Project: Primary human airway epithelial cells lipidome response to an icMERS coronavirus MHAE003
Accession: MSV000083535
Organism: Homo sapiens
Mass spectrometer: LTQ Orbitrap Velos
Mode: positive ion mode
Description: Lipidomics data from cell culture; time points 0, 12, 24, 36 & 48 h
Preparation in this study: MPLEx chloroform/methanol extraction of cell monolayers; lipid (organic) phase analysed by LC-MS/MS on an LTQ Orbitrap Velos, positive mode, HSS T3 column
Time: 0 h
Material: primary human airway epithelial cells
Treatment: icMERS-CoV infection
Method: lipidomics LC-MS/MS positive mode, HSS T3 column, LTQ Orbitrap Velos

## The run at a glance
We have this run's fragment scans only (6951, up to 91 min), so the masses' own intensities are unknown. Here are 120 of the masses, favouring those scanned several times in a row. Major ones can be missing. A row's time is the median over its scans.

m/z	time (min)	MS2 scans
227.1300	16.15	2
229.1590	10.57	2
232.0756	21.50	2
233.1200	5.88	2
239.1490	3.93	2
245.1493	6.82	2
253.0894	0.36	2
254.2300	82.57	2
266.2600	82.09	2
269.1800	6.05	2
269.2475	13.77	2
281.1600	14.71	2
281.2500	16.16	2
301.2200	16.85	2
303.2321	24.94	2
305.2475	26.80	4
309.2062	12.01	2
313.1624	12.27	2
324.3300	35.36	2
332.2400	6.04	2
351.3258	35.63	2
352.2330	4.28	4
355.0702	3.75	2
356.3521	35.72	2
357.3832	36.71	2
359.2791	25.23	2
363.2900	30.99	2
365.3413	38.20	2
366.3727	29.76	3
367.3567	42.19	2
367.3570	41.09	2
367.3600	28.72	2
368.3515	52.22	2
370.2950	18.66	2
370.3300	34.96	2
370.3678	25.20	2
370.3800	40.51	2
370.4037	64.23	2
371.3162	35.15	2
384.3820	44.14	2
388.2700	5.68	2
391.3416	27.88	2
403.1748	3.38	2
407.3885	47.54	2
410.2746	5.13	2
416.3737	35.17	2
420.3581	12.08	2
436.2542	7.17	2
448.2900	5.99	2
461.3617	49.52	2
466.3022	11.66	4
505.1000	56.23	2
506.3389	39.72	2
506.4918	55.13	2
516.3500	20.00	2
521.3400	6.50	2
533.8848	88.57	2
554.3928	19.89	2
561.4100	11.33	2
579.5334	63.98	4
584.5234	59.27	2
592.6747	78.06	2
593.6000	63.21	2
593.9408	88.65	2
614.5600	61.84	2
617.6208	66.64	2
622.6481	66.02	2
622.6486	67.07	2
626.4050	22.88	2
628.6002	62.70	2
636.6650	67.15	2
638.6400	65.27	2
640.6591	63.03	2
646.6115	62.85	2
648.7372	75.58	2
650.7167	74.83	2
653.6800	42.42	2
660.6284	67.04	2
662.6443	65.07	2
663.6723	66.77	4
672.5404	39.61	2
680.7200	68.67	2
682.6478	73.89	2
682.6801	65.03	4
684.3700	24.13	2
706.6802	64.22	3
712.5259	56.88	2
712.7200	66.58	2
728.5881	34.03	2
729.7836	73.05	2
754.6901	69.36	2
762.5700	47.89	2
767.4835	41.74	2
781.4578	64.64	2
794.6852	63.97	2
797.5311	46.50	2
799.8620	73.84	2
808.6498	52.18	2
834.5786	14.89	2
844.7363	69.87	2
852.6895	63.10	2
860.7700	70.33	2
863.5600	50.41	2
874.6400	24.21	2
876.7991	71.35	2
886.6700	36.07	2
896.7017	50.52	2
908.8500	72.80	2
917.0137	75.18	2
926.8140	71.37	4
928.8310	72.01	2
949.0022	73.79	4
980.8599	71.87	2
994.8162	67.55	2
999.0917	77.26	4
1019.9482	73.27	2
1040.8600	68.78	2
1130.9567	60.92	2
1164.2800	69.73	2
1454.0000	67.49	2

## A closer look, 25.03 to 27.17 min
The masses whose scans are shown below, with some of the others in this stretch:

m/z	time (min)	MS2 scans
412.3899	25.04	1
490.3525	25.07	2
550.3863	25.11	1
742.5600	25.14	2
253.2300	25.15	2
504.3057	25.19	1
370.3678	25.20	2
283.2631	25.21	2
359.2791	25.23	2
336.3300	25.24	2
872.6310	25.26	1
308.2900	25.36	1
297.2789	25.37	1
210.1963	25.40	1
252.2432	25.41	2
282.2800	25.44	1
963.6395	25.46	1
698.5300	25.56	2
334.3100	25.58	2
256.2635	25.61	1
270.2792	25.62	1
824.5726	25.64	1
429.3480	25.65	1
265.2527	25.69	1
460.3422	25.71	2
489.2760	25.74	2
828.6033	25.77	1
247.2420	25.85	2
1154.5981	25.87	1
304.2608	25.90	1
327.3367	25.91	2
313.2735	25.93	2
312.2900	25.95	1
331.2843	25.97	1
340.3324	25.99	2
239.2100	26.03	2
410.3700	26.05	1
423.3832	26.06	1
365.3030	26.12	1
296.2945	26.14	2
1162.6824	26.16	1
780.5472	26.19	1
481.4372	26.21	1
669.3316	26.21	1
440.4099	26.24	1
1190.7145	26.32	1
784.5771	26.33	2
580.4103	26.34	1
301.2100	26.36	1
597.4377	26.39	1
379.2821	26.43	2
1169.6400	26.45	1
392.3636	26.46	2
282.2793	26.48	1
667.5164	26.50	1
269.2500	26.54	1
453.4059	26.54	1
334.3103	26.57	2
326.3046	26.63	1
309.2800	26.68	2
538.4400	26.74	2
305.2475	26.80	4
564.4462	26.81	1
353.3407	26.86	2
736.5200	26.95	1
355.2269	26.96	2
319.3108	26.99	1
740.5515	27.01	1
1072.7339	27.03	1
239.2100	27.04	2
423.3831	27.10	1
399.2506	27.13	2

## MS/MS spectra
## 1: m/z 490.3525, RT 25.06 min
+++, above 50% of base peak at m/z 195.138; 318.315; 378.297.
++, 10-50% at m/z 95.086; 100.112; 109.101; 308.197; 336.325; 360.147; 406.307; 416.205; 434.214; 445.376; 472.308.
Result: Best ion formula, uncertain: C29H48NO5+.
Peak assignments:
m/z 95.086 C7H11+
m/z 100.112 C6H14N+
m/z 109.101 C8H13+
m/z 195.138 C12H19O2+
m/z 308.197 C18H28O4+•
m/z 318.315 C22H40N+
m/z 336.325 C22H42NO+
m/z 406.307 C25H42O4+•

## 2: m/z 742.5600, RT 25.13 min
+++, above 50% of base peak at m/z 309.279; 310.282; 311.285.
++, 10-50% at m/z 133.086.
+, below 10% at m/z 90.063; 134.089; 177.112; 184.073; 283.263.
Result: Best ion formula, uncertain: C38H78NO12+. What was isolated is the M+2 isotope of that ion.

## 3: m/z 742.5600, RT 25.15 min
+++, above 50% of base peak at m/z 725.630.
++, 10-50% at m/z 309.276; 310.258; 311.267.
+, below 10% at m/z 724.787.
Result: Best ion formula, uncertain: C38H78NO12+. What was isolated is the M+2 isotope of that ion.

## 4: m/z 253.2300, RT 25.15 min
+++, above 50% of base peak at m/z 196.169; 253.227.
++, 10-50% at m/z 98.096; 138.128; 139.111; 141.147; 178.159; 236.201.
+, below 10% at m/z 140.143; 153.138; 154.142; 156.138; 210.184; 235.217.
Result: Ion C15H29N2O+, likely [M+H]+ of C15H28N2O; structure open.
Peak assignments:
m/z 98.096 C6H12N+
m/z 138.128 C9H16N+
m/z 139.111 C9H15O+
m/z 140.143 C9H18N+
m/z 153.138 C9H17N2+
m/z 178.159 C12H20N+ (C3H9NO lost)
m/z 196.169 C12H22NO+ (C3H7N lost)
m/z 235.217 C15H27N2+ (H2O lost)
m/z 236.201 C15H26NO+ (NH3 lost)
m/z 253.227 precursor

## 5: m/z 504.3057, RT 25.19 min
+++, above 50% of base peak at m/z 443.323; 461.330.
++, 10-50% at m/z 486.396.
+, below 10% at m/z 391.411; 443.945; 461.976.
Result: The ion is C23H48NNaO7P+. This scan alone may not settle the call.

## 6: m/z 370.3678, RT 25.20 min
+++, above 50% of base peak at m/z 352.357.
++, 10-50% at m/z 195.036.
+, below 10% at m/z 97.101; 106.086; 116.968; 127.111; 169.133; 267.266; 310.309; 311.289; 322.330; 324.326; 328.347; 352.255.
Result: Ion C23H48NO2+, likely [M+H]+ of C23H47NO2; structure open.
Peak assignments:
m/z 324.326 C21H42NO+ (C2H6O lost)
m/z 352.357 C23H46NO+ (H2O lost)

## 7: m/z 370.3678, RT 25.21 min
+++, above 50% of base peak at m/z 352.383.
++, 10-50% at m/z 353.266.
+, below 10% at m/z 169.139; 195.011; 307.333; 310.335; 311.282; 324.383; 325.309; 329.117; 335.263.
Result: The ion is C23H48NO2+. This scan alone may not settle the call. Some main peaks are unassigned, so the spectrum may be mixed.

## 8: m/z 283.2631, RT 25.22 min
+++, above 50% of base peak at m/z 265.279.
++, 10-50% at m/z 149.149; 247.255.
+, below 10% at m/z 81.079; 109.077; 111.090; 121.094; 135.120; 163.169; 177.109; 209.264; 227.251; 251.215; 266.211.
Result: Best ion formula, uncertain: C18H35O2+. Some main peaks are unassigned, so the spectrum may be mixed.

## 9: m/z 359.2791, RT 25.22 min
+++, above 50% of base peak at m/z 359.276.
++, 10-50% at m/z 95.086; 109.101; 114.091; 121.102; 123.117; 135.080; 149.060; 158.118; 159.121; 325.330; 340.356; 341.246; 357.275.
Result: Fragments with one fitting formula: 123.117 C9H15+, 121.102 C9H13+, 109.101 C8H13+, 95.086 C7H11+.

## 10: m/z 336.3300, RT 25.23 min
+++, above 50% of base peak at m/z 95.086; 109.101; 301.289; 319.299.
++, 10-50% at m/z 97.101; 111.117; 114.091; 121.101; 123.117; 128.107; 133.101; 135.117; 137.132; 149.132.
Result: Fragments with one fitting formula: 135.117 C10H15+, 133.101 C10H13+, 123.117 C9H15+, 121.101 C9H13+, 111.117 C8H15+, 109.101 C8H13+, 97.101 C7H13+, 95.086 C7H11+.

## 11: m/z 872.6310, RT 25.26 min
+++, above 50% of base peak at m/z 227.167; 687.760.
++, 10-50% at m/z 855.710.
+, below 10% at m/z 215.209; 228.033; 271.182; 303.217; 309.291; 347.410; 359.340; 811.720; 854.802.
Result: Best ion formula, uncertain: C44H90NO15+. This scan alone may not settle the call.
Peak assignments:
m/z 227.167 C16H21N+•
m/z 303.217 C16H31O5+

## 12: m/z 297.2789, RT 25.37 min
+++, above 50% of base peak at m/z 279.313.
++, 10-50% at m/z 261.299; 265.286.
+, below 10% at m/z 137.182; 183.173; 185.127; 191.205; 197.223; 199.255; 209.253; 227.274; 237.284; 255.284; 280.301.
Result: Best ion formula, uncertain: C19H37O2+. Some main peaks are unassigned, so the spectrum may be mixed.

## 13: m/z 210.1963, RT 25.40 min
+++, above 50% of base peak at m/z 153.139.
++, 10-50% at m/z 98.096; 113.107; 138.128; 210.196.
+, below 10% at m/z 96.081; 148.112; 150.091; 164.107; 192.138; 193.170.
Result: Ion C12H24N3+, likely [M+H]+ of C12H23N3; structure open.
Peak assignments:
m/z 96.081 C6H10N+
m/z 98.096 C6H12N+
m/z 113.107 C6H13N2+ (C6H11N lost)
m/z 138.128 C9H16N+ (C3H8N2 lost)
m/z 153.139 C9H17N2+ (C3H7N lost)
m/z 193.170 C12H21N2+ (NH3 lost)
m/z 210.196 precursor

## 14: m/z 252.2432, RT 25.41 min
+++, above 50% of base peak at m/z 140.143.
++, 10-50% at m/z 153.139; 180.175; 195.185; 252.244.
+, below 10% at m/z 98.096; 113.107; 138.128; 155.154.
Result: Ion C15H30N3+, likely [M+H]+ of C15H29N3; structure open.
Peak assignments:
m/z 98.096 C6H12N+
m/z 138.128 C9H16N+
m/z 140.143 C9H18N+
m/z 153.139 C9H17N2+ (C6H13N lost)
m/z 155.154 C9H19N2+ (C6H11N lost)
m/z 180.175 C12H22N+ (C3H8N2 lost)
m/z 195.185 C12H23N2+ (C3H7N lost)
m/z 252.244 precursor

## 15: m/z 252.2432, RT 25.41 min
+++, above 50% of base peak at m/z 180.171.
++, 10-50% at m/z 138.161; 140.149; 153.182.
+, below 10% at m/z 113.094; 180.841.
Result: The ion is C15H30N3+. This scan alone may not settle the call. Some main peaks are unassigned, so the spectrum may be mixed.

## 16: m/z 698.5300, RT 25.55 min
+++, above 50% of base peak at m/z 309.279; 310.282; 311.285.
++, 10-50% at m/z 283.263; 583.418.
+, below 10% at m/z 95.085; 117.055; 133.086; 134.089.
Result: Best ion formula, uncertain: C36H74NO11+. What was isolated is the M+2 isotope of that ion.

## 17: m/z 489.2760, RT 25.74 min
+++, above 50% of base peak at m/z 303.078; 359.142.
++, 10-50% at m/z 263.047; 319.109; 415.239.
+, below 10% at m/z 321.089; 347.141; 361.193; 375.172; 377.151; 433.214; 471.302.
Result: Candidate ion formulas, none certain: C28H42O5P+, score 0.31.

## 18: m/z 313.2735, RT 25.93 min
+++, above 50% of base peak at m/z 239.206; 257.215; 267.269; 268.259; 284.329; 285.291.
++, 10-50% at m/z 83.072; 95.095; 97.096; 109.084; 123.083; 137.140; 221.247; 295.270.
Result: Best ion formula, uncertain: C19H37O3+. Some main peaks are unassigned, so the spectrum may be mixed.

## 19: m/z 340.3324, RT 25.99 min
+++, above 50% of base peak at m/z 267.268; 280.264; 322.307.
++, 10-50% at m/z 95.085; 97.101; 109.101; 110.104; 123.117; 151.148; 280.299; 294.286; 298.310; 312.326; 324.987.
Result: Fragments with one fitting formula: 151.148 C11H19+, 123.117 C9H15+, 109.101 C8H13+, 97.101 C7H13+, 95.085 C7H11+.

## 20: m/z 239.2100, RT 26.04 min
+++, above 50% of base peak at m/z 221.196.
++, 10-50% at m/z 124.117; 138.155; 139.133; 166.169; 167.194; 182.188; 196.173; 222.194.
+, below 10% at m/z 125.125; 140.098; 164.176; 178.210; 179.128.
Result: The ion is C14H27N2O+. This scan alone may not settle the call. Some main peaks are unassigned, so the spectrum may be mixed.

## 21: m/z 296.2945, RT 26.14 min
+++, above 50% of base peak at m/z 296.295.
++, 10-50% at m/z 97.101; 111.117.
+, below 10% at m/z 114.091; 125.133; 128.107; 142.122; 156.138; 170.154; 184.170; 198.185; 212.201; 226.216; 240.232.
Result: Ion C19H38NO+, likely [M+H]+ of C19H37NO; structure open.
Peak assignments:
m/z 97.101 C7H13+
m/z 111.117 C8H15+
m/z 114.091 C6H12NO+
m/z 125.133 C9H17+
m/z 128.107 C7H14NO+
m/z 142.122 C8H16NO+
m/z 156.138 C9H18NO+
m/z 170.154 C10H20NO+
m/z 184.170 C11H22NO+
m/z 198.185 C12H24NO+ (C7H14 lost)
m/z 212.201 C13H26NO+ (C6H12 lost)
m/z 226.216 C14H28NO+ (C5H10 lost)
m/z 240.232 C15H30NO+ (C4H8 lost)
m/z 296.295 precursor

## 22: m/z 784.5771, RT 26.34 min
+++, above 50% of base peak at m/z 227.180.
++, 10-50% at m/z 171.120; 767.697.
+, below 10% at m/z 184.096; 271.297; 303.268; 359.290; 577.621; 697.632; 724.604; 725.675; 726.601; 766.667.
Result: [M+NH4]+ of C40H78O13; a weak lead is CCCCCCCCCCCC(=O)OCCOCCOCCOCCOCCOCCOCCOCCOCCOCCOC(=O)CCCCCCC or something close to it. Likely class: Glycerolipids. This scan alone may not settle the call.
Peak assignments:
m/z 227.180 C17H23+

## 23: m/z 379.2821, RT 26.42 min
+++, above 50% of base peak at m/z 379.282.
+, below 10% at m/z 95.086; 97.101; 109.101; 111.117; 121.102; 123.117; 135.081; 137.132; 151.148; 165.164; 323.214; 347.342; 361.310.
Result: Fragments with one fitting formula: 165.164 C12H21+, 151.148 C11H19+, 137.132 C10H17+, 135.081 C9H11O+, 123.117 C9H15+, 121.102 C9H13+, 111.117 C8H15+, 109.101 C8H13+, 97.101 C7H13+, 95.086 C7H11+.

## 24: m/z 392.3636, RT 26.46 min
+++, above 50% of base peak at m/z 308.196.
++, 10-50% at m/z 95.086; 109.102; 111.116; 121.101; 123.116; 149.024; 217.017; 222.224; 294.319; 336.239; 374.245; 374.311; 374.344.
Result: Best ion formula, uncertain: C24H46N3O+. This scan alone may not settle the call.

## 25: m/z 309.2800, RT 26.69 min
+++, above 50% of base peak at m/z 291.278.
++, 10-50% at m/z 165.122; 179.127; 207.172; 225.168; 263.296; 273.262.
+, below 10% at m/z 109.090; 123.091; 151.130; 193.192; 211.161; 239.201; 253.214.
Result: The ion is C20H37O2+. This scan alone may not settle the call. Some main peaks are unassigned, so the spectrum may be mixed.

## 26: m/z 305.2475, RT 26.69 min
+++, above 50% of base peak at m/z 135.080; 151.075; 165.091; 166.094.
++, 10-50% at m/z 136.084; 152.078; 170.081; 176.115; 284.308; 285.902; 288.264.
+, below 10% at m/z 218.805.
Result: The ion is C20H33O2+.

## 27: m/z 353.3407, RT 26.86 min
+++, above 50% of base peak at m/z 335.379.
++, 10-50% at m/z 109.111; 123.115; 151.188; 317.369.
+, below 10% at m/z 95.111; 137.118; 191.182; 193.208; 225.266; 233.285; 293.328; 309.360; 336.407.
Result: The ion is C23H45O2+. This scan alone may not settle the call. Some main peaks are unassigned, so the spectrum may be mixed.

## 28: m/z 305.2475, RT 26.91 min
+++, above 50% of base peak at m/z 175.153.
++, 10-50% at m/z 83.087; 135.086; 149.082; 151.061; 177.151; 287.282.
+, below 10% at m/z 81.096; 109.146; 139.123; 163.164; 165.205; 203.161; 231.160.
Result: The ion is C20H33O2+. This scan alone may not settle the call. Some main peaks are unassigned, so the spectrum may be mixed.

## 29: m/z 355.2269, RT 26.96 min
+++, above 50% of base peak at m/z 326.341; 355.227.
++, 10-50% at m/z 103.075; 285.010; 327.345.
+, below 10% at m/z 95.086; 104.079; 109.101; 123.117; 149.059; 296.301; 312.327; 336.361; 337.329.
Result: Best ion formula, uncertain: C23H31O3+. This scan alone may not settle the call.

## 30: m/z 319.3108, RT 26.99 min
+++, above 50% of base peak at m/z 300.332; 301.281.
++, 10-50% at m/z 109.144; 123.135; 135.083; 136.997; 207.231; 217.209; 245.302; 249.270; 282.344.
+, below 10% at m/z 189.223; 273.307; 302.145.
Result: Unassigned.

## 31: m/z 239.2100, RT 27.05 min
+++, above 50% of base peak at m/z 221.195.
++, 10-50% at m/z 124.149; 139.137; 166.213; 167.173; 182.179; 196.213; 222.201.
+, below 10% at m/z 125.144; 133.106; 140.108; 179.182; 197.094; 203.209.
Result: The ion is C14H27N2O+. This scan alone may not settle the call. Some main peaks are unassigned, so the spectrum may be mixed.

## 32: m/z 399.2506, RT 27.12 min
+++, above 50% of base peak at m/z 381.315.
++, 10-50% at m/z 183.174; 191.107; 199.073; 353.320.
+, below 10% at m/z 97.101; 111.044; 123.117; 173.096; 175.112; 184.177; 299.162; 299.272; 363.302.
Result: Best ion formula, uncertain: C18H40O7P+.

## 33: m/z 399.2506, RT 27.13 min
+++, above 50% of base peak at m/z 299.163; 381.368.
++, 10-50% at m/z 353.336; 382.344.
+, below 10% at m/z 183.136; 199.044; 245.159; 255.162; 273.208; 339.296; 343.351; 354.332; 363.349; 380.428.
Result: Best ion formula, uncertain: C18H40O7P+. This scan alone may not settle the call. Some main peaks are unassigned, so the spectrum may be mixed.

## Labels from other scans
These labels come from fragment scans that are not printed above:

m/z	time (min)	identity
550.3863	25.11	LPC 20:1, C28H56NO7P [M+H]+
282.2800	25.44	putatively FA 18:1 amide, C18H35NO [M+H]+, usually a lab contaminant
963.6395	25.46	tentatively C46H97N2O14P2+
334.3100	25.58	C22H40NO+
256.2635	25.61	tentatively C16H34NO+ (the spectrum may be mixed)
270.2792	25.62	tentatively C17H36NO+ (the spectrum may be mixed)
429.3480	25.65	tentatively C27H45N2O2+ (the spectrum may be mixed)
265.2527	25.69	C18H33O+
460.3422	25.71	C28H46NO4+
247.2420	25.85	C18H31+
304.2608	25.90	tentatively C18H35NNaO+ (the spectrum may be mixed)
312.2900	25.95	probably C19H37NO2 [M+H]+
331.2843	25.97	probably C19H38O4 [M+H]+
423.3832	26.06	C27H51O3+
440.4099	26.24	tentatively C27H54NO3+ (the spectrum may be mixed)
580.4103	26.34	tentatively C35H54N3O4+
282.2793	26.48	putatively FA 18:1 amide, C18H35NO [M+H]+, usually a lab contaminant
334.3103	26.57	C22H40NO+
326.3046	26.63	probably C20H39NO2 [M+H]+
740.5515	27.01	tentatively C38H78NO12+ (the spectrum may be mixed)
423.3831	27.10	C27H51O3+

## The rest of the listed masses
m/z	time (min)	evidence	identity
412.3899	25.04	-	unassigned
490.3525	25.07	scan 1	tentatively C29H48NO5+
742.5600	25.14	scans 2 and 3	perhaps an isotope peak of C38H78NO12+
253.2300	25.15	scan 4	probably C15H28N2O [M+H]+
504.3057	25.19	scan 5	probably C23H48NNaO7P+
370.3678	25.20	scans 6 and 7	probably C23H47NO2 [M+H]+
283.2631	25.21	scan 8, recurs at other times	tentatively C18H35O2+ (the spectrum may be mixed) (perhaps background, or a peak's tail)
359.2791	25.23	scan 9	unassigned
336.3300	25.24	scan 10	unassigned
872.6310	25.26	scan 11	tentatively C44H90NO15+
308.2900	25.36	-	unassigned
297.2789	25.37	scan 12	tentatively C19H37O2+ (the spectrum may be mixed)
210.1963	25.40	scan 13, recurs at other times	probably C12H23N3 [M+H]+ (perhaps background, or a peak's tail)
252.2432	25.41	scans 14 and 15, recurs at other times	probably C15H29N3 [M+H]+ (perhaps background, or a peak's tail)
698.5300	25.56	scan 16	perhaps an isotope peak of C36H74NO11+
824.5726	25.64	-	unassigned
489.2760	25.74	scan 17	unassigned
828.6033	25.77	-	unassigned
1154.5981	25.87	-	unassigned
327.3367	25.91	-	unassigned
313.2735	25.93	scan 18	tentatively C19H37O3+ (the spectrum may be mixed)
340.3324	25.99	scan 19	unassigned
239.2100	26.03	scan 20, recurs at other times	probably C14H27N2O+ (the spectrum may be mixed) (perhaps background, or a peak's tail)
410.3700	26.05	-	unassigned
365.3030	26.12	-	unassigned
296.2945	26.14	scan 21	probably C19H37NO [M+H]+
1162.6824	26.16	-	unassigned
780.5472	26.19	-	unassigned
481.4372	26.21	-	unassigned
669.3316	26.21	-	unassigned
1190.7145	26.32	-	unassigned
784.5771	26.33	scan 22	tentatively CCCCCCCCCCCC(=O)OCCOCCOCCOCCOCCOCCOCCOCCOCCOCCOC(=O)CCCCCCC or an isomer, C40H78O13 [M+NH4]+, usually a lab contaminant
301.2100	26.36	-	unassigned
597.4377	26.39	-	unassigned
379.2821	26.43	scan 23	unassigned
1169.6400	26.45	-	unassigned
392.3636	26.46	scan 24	tentatively C24H46N3O+
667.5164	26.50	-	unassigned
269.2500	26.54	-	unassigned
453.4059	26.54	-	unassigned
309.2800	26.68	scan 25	probably C20H37O2+ (the spectrum may be mixed)
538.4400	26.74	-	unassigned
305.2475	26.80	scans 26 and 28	probably C20H33O2+
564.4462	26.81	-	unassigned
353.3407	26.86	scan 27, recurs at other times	probably C23H45O2+ (the spectrum may be mixed) (perhaps background, or a peak's tail)
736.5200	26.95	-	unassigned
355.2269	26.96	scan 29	tentatively C23H31O3+
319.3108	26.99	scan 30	unassigned
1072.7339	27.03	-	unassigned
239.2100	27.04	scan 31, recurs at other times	probably C14H27N2O+ (the spectrum may be mixed) (perhaps background, or a peak's tail)
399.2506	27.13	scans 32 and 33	tentatively C18H40O7P+